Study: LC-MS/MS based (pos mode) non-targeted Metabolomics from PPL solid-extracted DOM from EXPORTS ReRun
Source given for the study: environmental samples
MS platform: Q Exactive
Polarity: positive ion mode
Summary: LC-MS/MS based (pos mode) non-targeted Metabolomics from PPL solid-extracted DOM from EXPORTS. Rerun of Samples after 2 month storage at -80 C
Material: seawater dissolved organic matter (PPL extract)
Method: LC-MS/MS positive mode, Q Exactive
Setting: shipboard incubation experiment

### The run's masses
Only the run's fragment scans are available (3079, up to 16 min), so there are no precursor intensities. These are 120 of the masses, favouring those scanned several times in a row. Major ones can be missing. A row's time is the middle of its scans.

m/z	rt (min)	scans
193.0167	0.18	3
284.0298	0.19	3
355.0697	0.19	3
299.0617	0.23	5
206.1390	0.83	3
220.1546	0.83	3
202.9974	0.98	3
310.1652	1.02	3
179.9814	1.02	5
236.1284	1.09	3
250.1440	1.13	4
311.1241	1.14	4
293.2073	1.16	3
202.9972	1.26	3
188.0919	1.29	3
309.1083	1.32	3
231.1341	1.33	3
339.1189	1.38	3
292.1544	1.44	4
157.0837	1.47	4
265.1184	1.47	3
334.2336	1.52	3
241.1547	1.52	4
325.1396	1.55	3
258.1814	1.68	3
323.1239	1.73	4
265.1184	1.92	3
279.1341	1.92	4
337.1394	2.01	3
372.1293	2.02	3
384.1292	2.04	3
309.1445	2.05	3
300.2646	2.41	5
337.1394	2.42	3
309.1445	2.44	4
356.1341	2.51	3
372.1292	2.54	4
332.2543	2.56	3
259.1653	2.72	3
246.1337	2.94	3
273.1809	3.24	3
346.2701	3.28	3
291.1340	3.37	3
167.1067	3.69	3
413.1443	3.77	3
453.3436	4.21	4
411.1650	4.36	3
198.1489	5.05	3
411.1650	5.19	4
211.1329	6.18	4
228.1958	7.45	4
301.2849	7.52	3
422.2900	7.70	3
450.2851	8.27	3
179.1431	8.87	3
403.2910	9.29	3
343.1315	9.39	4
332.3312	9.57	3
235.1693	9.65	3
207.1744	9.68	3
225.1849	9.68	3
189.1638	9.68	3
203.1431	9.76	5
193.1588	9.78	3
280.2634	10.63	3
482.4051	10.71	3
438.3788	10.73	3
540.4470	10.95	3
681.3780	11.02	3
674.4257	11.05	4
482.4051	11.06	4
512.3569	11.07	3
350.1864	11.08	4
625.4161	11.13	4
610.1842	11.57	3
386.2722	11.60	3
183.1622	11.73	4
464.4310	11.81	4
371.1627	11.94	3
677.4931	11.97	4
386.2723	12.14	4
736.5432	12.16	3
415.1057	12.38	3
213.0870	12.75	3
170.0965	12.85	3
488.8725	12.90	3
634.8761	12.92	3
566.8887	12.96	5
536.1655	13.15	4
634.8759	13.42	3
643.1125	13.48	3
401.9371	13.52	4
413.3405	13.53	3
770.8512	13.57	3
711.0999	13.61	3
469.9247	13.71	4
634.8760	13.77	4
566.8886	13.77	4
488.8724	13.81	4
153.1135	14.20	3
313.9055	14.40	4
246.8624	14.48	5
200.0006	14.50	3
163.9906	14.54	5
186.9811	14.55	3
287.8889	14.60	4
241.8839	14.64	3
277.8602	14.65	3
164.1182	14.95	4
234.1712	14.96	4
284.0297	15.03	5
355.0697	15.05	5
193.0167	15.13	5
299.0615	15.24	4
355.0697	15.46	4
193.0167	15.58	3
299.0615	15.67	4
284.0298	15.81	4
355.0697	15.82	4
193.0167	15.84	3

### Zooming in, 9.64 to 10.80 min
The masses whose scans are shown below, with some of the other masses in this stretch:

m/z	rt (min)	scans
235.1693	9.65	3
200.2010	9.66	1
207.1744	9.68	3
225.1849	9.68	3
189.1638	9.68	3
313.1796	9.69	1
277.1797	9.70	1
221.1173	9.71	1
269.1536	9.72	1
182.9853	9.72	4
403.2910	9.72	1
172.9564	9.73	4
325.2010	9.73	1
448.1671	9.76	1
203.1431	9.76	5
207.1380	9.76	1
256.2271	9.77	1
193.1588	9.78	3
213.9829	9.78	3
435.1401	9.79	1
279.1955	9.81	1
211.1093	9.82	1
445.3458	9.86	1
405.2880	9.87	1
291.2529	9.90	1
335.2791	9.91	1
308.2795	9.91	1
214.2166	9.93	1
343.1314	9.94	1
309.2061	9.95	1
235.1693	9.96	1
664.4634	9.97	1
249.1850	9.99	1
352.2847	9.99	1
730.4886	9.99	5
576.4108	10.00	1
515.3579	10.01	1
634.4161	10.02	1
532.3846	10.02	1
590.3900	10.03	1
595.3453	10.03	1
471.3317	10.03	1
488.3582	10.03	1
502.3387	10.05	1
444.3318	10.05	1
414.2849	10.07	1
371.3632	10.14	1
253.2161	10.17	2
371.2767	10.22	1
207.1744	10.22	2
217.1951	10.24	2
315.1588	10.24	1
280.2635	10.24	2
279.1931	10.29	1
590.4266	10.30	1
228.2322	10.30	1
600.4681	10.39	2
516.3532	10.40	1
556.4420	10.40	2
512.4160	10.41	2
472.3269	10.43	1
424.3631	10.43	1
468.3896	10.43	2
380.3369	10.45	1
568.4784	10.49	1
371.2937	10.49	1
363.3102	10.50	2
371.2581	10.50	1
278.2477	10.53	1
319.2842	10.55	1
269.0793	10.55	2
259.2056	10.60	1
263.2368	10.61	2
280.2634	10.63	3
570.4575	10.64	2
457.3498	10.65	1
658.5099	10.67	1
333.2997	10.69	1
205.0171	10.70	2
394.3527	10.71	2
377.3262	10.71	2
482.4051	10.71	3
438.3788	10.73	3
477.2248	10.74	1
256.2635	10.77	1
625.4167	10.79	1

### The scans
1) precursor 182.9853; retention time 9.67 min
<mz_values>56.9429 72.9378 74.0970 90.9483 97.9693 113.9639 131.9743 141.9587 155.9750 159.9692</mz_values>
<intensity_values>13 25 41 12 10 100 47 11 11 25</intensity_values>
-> Likely inorganic or metal-containing ion.

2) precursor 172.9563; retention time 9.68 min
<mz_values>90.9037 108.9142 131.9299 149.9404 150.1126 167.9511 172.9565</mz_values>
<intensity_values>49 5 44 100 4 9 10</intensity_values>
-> Likely inorganic or metal-containing ion.

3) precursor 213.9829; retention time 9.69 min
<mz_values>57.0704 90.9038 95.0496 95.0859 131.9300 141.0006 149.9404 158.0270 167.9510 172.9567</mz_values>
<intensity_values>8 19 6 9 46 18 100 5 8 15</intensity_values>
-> Likely inorganic or metal-containing ion. This scan alone may not settle the call.

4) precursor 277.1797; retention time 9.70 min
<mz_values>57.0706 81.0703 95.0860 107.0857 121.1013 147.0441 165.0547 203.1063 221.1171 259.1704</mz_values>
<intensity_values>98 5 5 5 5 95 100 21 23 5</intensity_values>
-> [M+H]+ of C17H24O3; best candidate, uncertain: 3,5-Di-tert-butyl-4-hydroxycinnamic acid, (E)-, CC(C)(C)c1cc(C=CC(=O)O)cc(C(C)(C)C)c1O.
Peak assignments: 57.0706: C4H9+; 81.0703: C6H9+ (C11H16O3 lost); 95.0860: C7H11+ (C10H14O3 lost); 107.0857: C8H11+ (C9H14O3 lost); 121.1013: C9H13+ (C8H12O3 lost); 147.0441: C9H7O2+ (C8H18O lost); 165.0547: C9H9O3+ (C8H16 lost); 203.1063: C13H15O2+ (C4H10O lost); 221.1171: C13H17O3+ (C4H8 lost); 259.1704: C17H23O2+ (H2O lost)
Candidates for C17H24O3 [M+H]+, with the chance of each: 3,5-Di-tert-butyl-4-hydroxycinnamic acid, (E)-, CC(C)(C)c1cc(C=CC(=O)O)cc(C(C)(C)C)c1O 70%; 6,8-ditert-butyl-2-hydroxy-2,3-dihydrochromen-4-one, CC(C)(C)c1cc2c(c(C(C)(C)C)c1)OC(O)CC2=O 4%; not listed 26%

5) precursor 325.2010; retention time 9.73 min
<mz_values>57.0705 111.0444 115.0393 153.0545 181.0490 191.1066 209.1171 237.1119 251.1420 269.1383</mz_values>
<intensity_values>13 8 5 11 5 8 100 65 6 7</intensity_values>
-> Likely formula C18H28O5 ([M+H]+, ion C18H29O5+).
Peak assignments: 57.0705: C4H9+; 111.0444: C6H7O2+; 115.0393: C5H7O3+; 153.0545: C8H9O3+ (C10H20O2 lost); 191.1066: C12H15O2+ (C6H14O3 lost); 209.1171: C12H17O3+ (C6H12O2 lost); 237.1119: C13H17O4+ (C5H12O lost); 269.1383: C14H21O5+ (C4H8 lost)

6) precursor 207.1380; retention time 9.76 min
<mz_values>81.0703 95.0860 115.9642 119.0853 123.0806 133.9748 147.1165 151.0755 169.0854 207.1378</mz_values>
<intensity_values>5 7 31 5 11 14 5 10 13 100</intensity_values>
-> Ion formula C13H19O2+; adduct and structure open.

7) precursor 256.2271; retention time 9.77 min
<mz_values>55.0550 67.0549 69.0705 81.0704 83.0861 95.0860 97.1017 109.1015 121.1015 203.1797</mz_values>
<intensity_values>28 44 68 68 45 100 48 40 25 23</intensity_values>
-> Likely formula C15H26O2 ([M+NH4]+, ion C15H30NO2+).
Peak assignments: 55.0550: C4H7+; 67.0549: C5H7+ (C10H23NO2 lost); 69.0705: C5H9+ (C10H21NO2 lost); 81.0704: C6H9+ (C9H21NO2 lost); 83.0861: C6H11+ (C9H19NO2 lost); 95.0860: C7H11+ (C8H19NO2 lost); 97.1017: C7H13+ (C8H17NO2 lost); 109.1015: C8H13+ (C7H17NO2 lost); 121.1015: C9H13+; 203.1797: C15H23+ (2 H2O + NH3 lost)

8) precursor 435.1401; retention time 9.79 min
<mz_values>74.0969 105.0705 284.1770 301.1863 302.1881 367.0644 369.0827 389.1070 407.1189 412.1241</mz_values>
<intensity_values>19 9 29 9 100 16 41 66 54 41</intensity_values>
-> Small ions: 105.0705 C8H9+, 74.0969 C4H12N+.

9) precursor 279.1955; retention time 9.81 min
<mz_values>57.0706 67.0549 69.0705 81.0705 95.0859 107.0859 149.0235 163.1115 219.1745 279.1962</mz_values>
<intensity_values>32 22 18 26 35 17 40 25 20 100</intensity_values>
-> Ion formula C17H27O3+; adduct and structure open.
Peak assignments: 57.0706: C4H9+; 67.0549: C5H7+; 69.0705: C5H9+; 81.0705: C6H9+ (C11H18O3 lost); 95.0859: C7H11+ (C10H16O3 lost); 107.0859: C8H11+ (C9H16O3 lost); 163.1115: C11H15O+ (C6H12O2 lost); 219.1745: C15H23O+ (C2H4O2 lost); 279.1962: C17H27O3+ (precursor)

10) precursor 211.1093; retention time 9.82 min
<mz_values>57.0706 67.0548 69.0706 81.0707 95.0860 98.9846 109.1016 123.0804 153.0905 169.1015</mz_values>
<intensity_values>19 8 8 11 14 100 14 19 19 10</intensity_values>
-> Best ion formula, uncertain: C8H20O4P+.
Peak assignments: 57.0706: C4H9+ (C4H11O4P lost); 67.0548: C5H7+; 69.0706: C5H9+; 81.0707: C6H9+; 95.0860: C7H11+; 98.9846: H4O4P+ (C8H16 lost); 109.1016: C8H13+; 123.0804: C8H11O+

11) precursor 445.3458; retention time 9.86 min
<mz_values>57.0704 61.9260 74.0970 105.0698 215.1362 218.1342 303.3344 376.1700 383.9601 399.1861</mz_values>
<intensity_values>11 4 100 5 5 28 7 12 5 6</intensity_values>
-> Small ions: 74.0970 C4H12N+, 57.0704 C4H9+. Formula candidates: C24H49N2O3S+ 0.17.

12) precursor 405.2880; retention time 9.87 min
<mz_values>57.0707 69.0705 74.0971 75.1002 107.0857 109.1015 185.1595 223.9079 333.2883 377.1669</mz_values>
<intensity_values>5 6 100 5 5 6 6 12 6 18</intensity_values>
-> Best ion formula, uncertain: C22H42KN2O2+. This ion alone may not settle the call.
Peak assignments: 57.0707: C4H9+; 69.0705: C5H9+; 74.0971: C4H12N+; 107.0857: C8H11+; 109.1015: C8H13+

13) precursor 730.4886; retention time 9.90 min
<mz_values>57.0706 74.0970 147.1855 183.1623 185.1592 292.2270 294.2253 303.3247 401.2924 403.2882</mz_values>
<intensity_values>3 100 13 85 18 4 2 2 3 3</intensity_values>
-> Formula candidates: C42H68NO9+ 0.53. Top candidate: [M+H]+ of C42H67NO9. Under C42H68NO9+: assigned ions: 292.2270 C18H30NO2+, 74.0970 C4H12N+.

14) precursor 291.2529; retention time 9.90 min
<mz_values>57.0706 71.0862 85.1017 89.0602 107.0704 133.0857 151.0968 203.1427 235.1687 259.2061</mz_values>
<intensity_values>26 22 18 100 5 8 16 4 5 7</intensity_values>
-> [M+H]+ of C16H34O4; a weak lead is 2-[2-(2-decoxyethoxy)ethoxy]ethanol, CCCCCCCCCCOCCOCCOCCO or something close to it.
Peak assignments: 57.0706: C4H9+; 71.0862: C5H11+; 85.1017: C6H13+; 107.0704: C4H11O3+ (C12H24O lost); 151.0968: C6H15O4+ (C10H20 lost)

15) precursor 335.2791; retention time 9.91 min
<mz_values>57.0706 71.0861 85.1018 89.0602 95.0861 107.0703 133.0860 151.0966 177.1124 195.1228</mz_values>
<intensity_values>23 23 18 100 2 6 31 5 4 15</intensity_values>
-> [M+H]+ of C18H38O5; a weak lead is 2-[2-[2-(2-decoxyethoxy)ethoxy]ethoxy]ethanol, CCCCCCCCCCOCCOCCOCCOCCO or something close to it.
Peak assignments: 57.0706: C4H9+; 71.0861: C5H11+; 85.1018: C6H13+; 107.0703: C4H11O3+; 151.0966: C6H15O4+ (C12H24O lost); 195.1228: C8H19O5+ (C10H20 lost)

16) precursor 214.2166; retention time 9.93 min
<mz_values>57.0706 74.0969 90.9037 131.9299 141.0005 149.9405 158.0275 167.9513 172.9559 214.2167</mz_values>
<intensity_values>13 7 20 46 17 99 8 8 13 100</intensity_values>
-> Ion formula C13H28NO+; adduct and structure open. Some main peaks are unassigned, so the spectrum may be mixed.

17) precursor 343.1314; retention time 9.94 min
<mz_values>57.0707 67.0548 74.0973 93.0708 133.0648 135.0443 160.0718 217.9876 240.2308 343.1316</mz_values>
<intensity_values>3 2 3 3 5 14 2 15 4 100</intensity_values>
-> Small ions: 133.0648 C9H9O+, 67.0548 C5H7+.

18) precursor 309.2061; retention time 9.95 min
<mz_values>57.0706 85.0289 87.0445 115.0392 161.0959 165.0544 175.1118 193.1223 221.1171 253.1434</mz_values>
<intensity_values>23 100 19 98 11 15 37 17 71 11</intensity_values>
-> Likely formula C18H28O4 ([M+H]+, ion C18H29O4+).
Peak assignments: 57.0706: C4H9+; 85.0289: C4H5O2+; 87.0445: C4H7O2+; 115.0392: C5H7O3+ (C13H22O lost); 161.0959: C11H13O+ (C7H16O3 lost); 165.0544: C9H9O3+ (C9H20O lost); 175.1118: C12H15O+ (C6H14O3 lost); 193.1223: C12H17O2+ (C6H12O2 lost); 221.1171: C13H17O3+ (C5H12O lost); 253.1434: C14H21O4+ (C4H8 lost)

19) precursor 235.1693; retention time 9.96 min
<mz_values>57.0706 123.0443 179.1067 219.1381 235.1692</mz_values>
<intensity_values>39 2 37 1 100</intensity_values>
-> [M+H]+ of C15H22O2, probably 3,5-Ditert-butyl-4-hydroxybenzaldehyde, CC(C)(C)c1cc(C=O)cc(C(C)(C)C)c1O.
Peak assignments: 57.0706: C4H9+ (*C(C)(C)C); 123.0443: C7H7O2+ (C8H16 lost); 179.1067: C11H15O2+ (*c1cc(C=O)cc(C(C)(C)C)c1O); 235.1692: C15H23O2+ (precursor)
Candidates for C15H22O2 [M+H]+, with the chance of each: 3,5-Ditert-butyl-4-hydroxybenzaldehyde, CC(C)(C)c1cc(C=O)cc(C(C)(C)C)c1O 88%; 3,5-Di-tert-butylsalicylaldehyde, CC(C)(C)c1cc(C=O)c(O)c(C(C)(C)C)c1 6%; not listed 6%

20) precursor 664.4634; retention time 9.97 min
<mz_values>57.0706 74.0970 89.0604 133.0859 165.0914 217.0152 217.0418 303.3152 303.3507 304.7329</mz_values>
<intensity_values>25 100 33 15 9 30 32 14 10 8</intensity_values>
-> Ion formula C34H66NO11+; adduct and structure open. This scan alone may not settle the call.
Peak assignments: 57.0706: C4H9+; 89.0604: C4H9O2+; 133.0859: C6H13O3+; 165.0914: C10H13O2+

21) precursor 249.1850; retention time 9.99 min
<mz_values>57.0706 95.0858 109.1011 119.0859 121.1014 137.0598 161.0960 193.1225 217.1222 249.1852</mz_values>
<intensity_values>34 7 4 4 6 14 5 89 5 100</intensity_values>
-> [M+H]+ of C16H24O2, probably 3',5'-Bis(tert-butyl)-4'-hydroxyacetophenone, CC(=O)c1cc(C(C)(C)C)c(O)c(C(C)(C)C)c1.
Peak assignments: 57.0706: C4H9+ (*C(C)(C)C); 95.0858: C7H11+ (C9H14O2 lost); 109.1011: C8H13+ (C8H12O2 lost); 119.0859: C9H11+ (C7H14O2 lost); 121.1014: C9H13+ (C7H12O2 lost); 137.0598: C8H9O2+ (C8H16 lost); 161.0960: C11H13O+ (C5H12O lost); 193.1225: C12H17O2+ (*c1cc(C(C)=O)cc(C(C)(C)C)c1O); 249.1852: C16H25O2+ (precursor)
Candidates for C16H24O2 [M+H]+, with the chance of each: 3',5'-Bis(tert-butyl)-4'-hydroxyacetophenone, CC(=O)c1cc(C(C)(C)C)c(O)c(C(C)(C)C)c1 72%; 1-(3,5-ditert-butyl-2-hydroxyphenyl)ethanone, CC(=O)c1cc(C(C)(C)C)cc(C(C)(C)C)c1O 3%; 7-tert-butyl-2,2,8-trimethyl-3,4-dihydrochromen-6-ol, Cc1c2c(cc(O)c1C(C)(C)C)CCC(C)(C)O2 3%; not listed 22%

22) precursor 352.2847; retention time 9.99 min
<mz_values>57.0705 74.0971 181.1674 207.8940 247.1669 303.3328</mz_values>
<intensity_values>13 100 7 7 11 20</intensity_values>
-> Ion formula C21H38NO3+; adduct and structure open.
Peak assignments: 57.0705: C4H9+

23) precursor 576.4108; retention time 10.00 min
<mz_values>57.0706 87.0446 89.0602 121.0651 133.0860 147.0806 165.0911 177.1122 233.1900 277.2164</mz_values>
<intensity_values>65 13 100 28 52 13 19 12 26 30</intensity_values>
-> [M+NH4]+ of C30H54O9; best candidate, uncertain: Anapoe-X-114, CC(C)(C)CC(C)(C)c1ccc(OCCOCCOCCOCCOCCOCCOCCOCCO)cc1.
Peak assignments: 57.0706: C4H9+; 87.0446: C4H7O2+; 89.0602: C4H9O2+; 121.0651: C8H9O+; 133.0860: C6H13O3+; 147.0806: C10H11O+; 165.0911: C10H13O2+; 177.1122: C8H17O4+; 233.1900: C16H25O+; 277.2164: C18H29O2+
Candidates for C30H54O9 [M+NH4]+, with the chance of each: Anapoe-X-114, CC(C)(C)CC(C)(C)c1ccc(OCCOCCOCCOCCOCCOCCOCCOCCO)cc1 53%; CCCCCCCCc1ccc(OCCOCCOCCOCCOCCOCCOCCOCCO)cc1 11%; not listed 36%

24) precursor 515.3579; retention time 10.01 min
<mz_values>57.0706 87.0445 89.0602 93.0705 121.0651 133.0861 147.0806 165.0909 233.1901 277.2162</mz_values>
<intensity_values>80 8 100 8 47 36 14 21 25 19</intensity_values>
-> [M+H]+ of C28H50O8, probably CC(C)(C)CC(C)(C)c1ccc(OCCOCCOCCOCCOCCOCCOCCO)cc1.
Peak assignments: 57.0706: C4H9+ (*C(C)(C)C); 87.0445: C4H7O2+; 93.0705: C7H9+; 121.0651: C8H9O+; 147.0806: C10H11O+; 165.0909: C10H13O2+; 233.1901: C16H25O+ (*CCOc1ccc(C(C)(C)CC(C)(C)C)cc1); 277.2162: C18H29O2+ (*CCOCCOc1ccc(C(C)(C)CC(C)(C)C)cc1)
Candidates for C28H50O8 [M+H]+, with the chance of each: CC(C)(C)CC(C)(C)c1ccc(OCCOCCOCCOCCOCCOCCOCCO)cc1 72%; not listed 28%

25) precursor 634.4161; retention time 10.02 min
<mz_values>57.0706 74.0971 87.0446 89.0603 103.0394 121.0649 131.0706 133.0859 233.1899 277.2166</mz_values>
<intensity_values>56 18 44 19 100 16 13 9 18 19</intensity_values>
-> Likely formula C32H56O11 ([M+NH4]+, ion C32H60NO11+).
Peak assignments: 57.0706: C4H9+; 87.0446: C4H7O2+; 89.0603: C4H9O2+; 103.0394: C4H7O3+; 121.0649: C8H9O+; 131.0706: C6H11O3+; 133.0859: C6H13O3+; 233.1899: C16H25O+; 277.2166: C18H29O2+
Candidates for C32H56O11 [M+NH4]+, with the chance of each: CC(C)(C)CC(C)(C)c1ccc(OCCOCCOCCOCCOCCOCCOCCOCCOCC(=O)O)cc1 (in silico) 9%; CCCCCCCCc1ccccc1OCCOCCOCCOCCOCCOCCOCCOCCOCC(=O)O 6%; CCCCCCCCc1ccc(OCCOCCOCCOCCOCCOCCOCCOCCOCC(=O)O)cc1 3%; not listed 82%

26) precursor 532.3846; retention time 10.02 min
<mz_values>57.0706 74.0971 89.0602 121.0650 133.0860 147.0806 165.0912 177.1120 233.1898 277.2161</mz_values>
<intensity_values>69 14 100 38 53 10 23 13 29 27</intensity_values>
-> Appears at about the same time as scan 24, and together they fit one molecule, C28H50O8, as [M+H]+ there and [M+NH4]+ here. [M+NH4]+ of C28H50O8, probably CC(C)(C)CC(C)(C)c1ccc(OCCOCCOCCOCCOCCOCCOCCO)cc1.
Peak assignments: 57.0706: C4H9+ (*C(C)(C)C); 121.0650: C8H9O+; 147.0806: C10H11O+; 165.0912: C10H13O2+; 233.1898: C16H25O+ (*CCOc1ccc(C(C)(C)CC(C)(C)C)cc1); 277.2161: C18H29O2+ (*CCOCCOc1ccc(C(C)(C)CC(C)(C)C)cc1)
Candidates for C28H50O8 [M+NH4]+, with the chance of each: CC(C)(C)CC(C)(C)c1ccc(OCCOCCOCCOCCOCCOCCOCCO)cc1 78%; not listed 22%

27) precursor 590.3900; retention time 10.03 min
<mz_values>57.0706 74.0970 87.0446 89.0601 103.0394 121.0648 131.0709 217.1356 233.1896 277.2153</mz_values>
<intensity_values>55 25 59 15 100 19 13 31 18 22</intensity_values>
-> Ion formula C30H56NO10+; adduct and structure open.
Peak assignments: 57.0706: C4H9+; 87.0446: C4H7O2+; 89.0601: C4H9O2+; 103.0394: C4H7O3+; 121.0648: C8H9O+; 131.0709: C6H11O3+; 233.1896: C16H25O+

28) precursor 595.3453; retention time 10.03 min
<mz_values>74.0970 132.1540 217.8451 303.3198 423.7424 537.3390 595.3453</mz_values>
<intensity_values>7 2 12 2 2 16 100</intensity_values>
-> Ion formula C30H52NaO10+; adduct and structure open. This ion alone may not settle the call.

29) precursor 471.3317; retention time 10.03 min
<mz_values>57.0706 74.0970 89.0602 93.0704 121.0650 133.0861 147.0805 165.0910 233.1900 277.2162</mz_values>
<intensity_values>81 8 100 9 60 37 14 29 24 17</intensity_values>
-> [M+H]+ of C26H46O7, probably CC(C)(C)CC(C)(C)c1ccc(OCCOCCOCCOCCOCCOCCO)cc1. Likely class: Benzene and substituted derivatives.
Peak assignments: 57.0706: C4H9+ (*C(C)(C)C); 93.0704: C7H9+; 121.0650: C8H9O+; 147.0805: C10H11O+; 165.0910: C10H13O2+; 233.1900: C16H25O+ (*CCOc1ccc(C(C)(C)CC(C)(C)C)cc1); 277.2162: C18H29O2+ (*CCOCCOc1ccc(C(C)(C)CC(C)(C)C)cc1)
Candidates for C26H46O7 [M+H]+, with the chance of each: CC(C)(C)CC(C)(C)c1ccc(OCCOCCOCCOCCOCCOCCO)cc1 77%; not listed 23%

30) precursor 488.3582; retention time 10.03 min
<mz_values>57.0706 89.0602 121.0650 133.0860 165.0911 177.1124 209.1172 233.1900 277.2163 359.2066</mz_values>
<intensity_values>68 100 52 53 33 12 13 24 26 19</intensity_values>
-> Appears at about the same time as scan 29, and together they fit one molecule, C26H46O7, as [M+H]+ there and [M+NH4]+ here. [M+NH4]+ of C26H46O7, probably CC(C)(C)CC(C)(C)c1ccc(OCCOCCOCCOCCOCCOCCO)cc1.
Peak assignments: 57.0706: C4H9+ (*C(C)(C)C); 121.0650: C8H9O+; 165.0911: C10H13O2+; 209.1172: C12H17O3+; 233.1900: C16H25O+ (*CCOc1ccc(C(C)(C)CC(C)(C)C)cc1); 359.2066: C18H31O7+ (*c1ccc(OCCOCCOCCOCCOCCOCCO)cc1)
Candidates for C26H46O7 [M+NH4]+, with the chance of each: CC(C)(C)CC(C)(C)c1ccc(OCCOCCOCCOCCOCCOCCO)cc1 78%; not listed 22%

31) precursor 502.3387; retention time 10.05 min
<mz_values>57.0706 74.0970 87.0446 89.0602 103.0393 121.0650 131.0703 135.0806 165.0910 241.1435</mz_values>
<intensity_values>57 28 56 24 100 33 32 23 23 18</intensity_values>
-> Best ion formula, uncertain: C26H48NO8+.
Peak assignments: 57.0706: C4H9+; 87.0446: C4H7O2+; 89.0602: C4H9O2+; 103.0393: C4H7O3+; 121.0650: C8H9O+; 131.0703: C6H11O3+; 135.0806: C9H11O+; 165.0910: C10H13O2+; 241.1435: C13H21O4+

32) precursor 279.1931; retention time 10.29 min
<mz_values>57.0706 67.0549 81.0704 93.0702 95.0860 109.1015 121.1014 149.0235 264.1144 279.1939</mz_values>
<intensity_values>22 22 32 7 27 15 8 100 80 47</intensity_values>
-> Ion formula C15H28NaO3+; adduct and structure open. This ion alone may not settle the call.

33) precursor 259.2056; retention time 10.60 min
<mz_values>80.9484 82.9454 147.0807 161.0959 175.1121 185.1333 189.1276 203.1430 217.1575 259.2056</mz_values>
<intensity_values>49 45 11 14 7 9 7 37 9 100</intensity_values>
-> Ion formula C18H27O+; adduct and structure open.
Peak assignments: 147.0807: C10H11O+ (C8H16 lost); 161.0959: C11H13O+ (C7H14 lost); 175.1121: C12H15O+ (C6H12 lost); 185.1333: C14H17+ (C4H10O lost); 189.1276: C13H17O+ (C5H10 lost); 203.1430: C14H19O+ (C4H8 lost); 259.2056: C18H27O+ (precursor)

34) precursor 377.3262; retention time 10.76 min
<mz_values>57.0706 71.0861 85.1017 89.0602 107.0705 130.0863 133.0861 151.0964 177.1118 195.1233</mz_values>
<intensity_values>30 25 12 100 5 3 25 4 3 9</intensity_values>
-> [M+H]+ of C21H44O5; a weak lead is 2-[2-[2-(2-tridecoxyethoxy)ethoxy]ethoxy]ethanol, CCCCCCCCCCCCCOCCOCCOCCOCCO or something close to it.
Peak assignments: 57.0706: C4H9+; 71.0861: C5H11+; 85.1017: C6H13+; 107.0705: C4H11O3+; 151.0964: C6H15O4+; 195.1233: C8H19O5+ (C13H26 lost)

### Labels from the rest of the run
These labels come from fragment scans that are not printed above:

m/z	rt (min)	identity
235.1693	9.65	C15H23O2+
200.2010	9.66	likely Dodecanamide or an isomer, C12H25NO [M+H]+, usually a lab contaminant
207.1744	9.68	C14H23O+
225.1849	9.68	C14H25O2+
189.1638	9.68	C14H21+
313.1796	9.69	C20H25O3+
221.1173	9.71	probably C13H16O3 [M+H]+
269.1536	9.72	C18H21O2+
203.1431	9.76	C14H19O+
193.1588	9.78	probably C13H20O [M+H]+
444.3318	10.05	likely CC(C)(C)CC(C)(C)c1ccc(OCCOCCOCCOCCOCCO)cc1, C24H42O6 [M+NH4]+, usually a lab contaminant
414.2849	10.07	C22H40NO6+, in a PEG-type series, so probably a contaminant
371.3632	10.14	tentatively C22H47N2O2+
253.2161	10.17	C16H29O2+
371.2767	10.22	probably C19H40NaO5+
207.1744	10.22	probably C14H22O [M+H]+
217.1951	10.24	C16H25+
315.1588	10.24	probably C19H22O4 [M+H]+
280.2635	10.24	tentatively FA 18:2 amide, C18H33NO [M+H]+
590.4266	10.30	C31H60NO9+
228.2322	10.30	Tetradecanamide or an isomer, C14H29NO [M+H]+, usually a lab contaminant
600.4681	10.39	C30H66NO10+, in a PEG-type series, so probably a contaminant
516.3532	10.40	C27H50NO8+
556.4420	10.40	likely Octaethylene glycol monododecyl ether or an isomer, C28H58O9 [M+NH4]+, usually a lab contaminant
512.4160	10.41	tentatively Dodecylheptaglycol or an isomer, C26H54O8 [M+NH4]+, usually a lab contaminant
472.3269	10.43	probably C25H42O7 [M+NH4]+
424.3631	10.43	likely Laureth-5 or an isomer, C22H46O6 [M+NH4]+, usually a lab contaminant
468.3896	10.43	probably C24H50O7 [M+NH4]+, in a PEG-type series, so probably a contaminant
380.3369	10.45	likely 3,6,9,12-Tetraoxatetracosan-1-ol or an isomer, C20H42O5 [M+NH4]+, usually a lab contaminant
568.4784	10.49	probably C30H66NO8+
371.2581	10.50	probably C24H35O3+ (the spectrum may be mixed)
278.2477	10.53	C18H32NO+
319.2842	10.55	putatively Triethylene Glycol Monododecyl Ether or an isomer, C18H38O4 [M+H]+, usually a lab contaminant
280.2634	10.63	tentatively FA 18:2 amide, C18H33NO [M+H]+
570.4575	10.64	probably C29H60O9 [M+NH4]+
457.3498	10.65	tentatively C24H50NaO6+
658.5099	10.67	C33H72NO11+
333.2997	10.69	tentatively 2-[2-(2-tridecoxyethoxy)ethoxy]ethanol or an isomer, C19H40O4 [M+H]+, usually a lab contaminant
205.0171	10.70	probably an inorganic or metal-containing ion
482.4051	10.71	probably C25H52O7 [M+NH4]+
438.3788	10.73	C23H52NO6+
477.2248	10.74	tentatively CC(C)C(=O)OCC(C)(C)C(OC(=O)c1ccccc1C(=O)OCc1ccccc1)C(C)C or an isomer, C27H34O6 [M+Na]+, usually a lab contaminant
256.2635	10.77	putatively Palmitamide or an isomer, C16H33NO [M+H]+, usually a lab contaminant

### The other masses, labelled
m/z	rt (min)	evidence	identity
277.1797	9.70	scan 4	tentatively 3,5-Di-tert-butyl-4-hydroxycinnamic acid, (E)-, C17H24O3 [M+H]+, usually a lab contaminant
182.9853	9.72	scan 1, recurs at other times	probably an inorganic or metal-containing ion (perhaps background, or a peak's tail)
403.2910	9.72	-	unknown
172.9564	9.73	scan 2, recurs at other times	probably an inorganic or metal-containing ion (perhaps background, or a peak's tail)
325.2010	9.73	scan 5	probably C18H28O5 [M+H]+
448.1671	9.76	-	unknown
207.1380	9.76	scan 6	probably C13H19O2+
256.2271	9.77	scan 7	probably C15H26O2 [M+NH4]+
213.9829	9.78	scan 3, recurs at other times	probably an inorganic or metal-containing ion (perhaps background, or a peak's tail)
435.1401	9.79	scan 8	unknown
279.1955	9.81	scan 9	C17H27O3+
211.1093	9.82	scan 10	tentatively C8H20O4P+
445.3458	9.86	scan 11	unknown
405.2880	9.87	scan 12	tentatively C22H42KN2O2+
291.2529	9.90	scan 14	tentatively 2-[2-(2-decoxyethoxy)ethoxy]ethanol or an isomer, C16H34O4 [M+H]+, usually a lab contaminant
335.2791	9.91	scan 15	tentatively 2-[2-[2-(2-decoxyethoxy)ethoxy]ethoxy]ethanol or an isomer, C18H38O5 [M+H]+, usually a lab contaminant
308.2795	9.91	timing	probably [M+NH4]+ of the molecule that gives 291.2529 (tentatively 2-[2-(2-decoxyethoxy)ethoxy]ethanol or an isomer), usually a lab contaminant
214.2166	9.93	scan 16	probably C13H28NO+ (the spectrum may be mixed)
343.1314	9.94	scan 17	unknown
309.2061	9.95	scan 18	probably C18H28O4 [M+H]+
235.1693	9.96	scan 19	likely 3,5-Ditert-butyl-4-hydroxybenzaldehyde, C15H22O2 [M+H]+, usually a lab contaminant
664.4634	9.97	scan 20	probably C34H66NO11+, in a PEG-type series, so probably a contaminant
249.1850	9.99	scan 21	likely 3',5'-Bis(tert-butyl)-4'-hydroxyacetophenone, C16H24O2 [M+H]+, usually a lab contaminant
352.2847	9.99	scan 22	C21H38NO3+
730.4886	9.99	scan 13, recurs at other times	unknown (perhaps background, or a peak's tail)
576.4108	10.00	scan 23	tentatively Anapoe-X-114, C30H54O9 [M+NH4]+, usually a lab contaminant
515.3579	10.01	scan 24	likely CC(C)(C)CC(C)(C)c1ccc(OCCOCCOCCOCCOCCOCCOCCO)cc1, C28H50O8 [M+H]+, usually a lab contaminant
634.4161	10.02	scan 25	probably C32H56O11 [M+NH4]+, in a PEG-type series, so probably a contaminant
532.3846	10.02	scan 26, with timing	probably [M+NH4]+ of the molecule that gives 515.3579 (C28H50O8), usually a lab contaminant
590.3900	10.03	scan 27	C30H56NO10+, in a PEG-type series, so probably a contaminant
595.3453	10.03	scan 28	probably C30H52NaO10+
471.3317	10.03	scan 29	likely CC(C)(C)CC(C)(C)c1ccc(OCCOCCOCCOCCOCCOCCO)cc1, C26H46O7 [M+H]+, usually a lab contaminant
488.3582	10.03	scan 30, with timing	probably [M+NH4]+ of the molecule that gives 471.3317 (C26H46O7), usually a lab contaminant
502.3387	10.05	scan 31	tentatively C26H48NO8+, in a PEG-type series, so probably a contaminant
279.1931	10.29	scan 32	probably C15H28NaO3+
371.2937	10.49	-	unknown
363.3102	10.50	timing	probably [M+H]+ of the molecule that gives 380.3369 (likely 3,6,9,12-Tetraoxatetracosan-1-ol or an isomer), usually a lab contaminant
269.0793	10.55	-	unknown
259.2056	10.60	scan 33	C18H27O+
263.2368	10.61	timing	probably [M+H-NH3]+ of the molecule that gives 280.2634 (tentatively FA 18:2 amide)
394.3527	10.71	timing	probably [M+NH4]+ of the molecule that gives 377.3262 (C21H44O5), usually a lab contaminant
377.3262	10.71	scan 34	tentatively 2-[2-[2-(2-tridecoxyethoxy)ethoxy]ethoxy]ethanol or an isomer, C21H44O5 [M+H]+, usually a lab contaminant
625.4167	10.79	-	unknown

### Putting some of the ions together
- At 9.90 min, 2 masses probably come from one molecule, tentatively 2-[2-(2-decoxyethoxy)ethoxy]ethanol or an isomer (C16H34O4), usually a lab contaminant: 291.2529 [M+H]+ and 308.2795 [M+NH4]+.
- At 10.01 min, 2 masses probably come from one molecule, likely CC(C)(C)CC(C)(C)c1ccc(OCCOCCOCCOCCOCCOCCOCCO)cc1 (C28H50O8), usually a lab contaminant: 515.3579 [M+H]+ and 532.3846 [M+NH4]+.
- At 10.03 min, 2 masses probably come from one molecule, likely CC(C)(C)CC(C)(C)c1ccc(OCCOCCOCCOCCOCCOCCO)cc1 (C26H46O7), usually a lab contaminant: 471.3317 [M+H]+ and 488.3582 [M+NH4]+.
- At 10.45 min, 2 masses probably come from one molecule, likely 3,6,9,12-Tetraoxatetracosan-1-ol or an isomer (C20H42O5), usually a lab contaminant: 380.3369 [M+NH4]+ and 363.3102 [M+H]+.
- At 10.63 min, 2 masses probably come from one molecule, tentatively FA 18:2 amide (C18H33NO): 280.2634 [M+H]+ and 263.2368 [M+H-NH3]+.
- At 10.71 min, 2 masses probably come from one molecule, tentatively 2-[2-[2-(2-tridecoxyethoxy)ethoxy]ethoxy]ethanol or an isomer (C21H44O5), usually a lab contaminant: 377.3262 [M+H]+ and 394.3527 [M+NH4]+.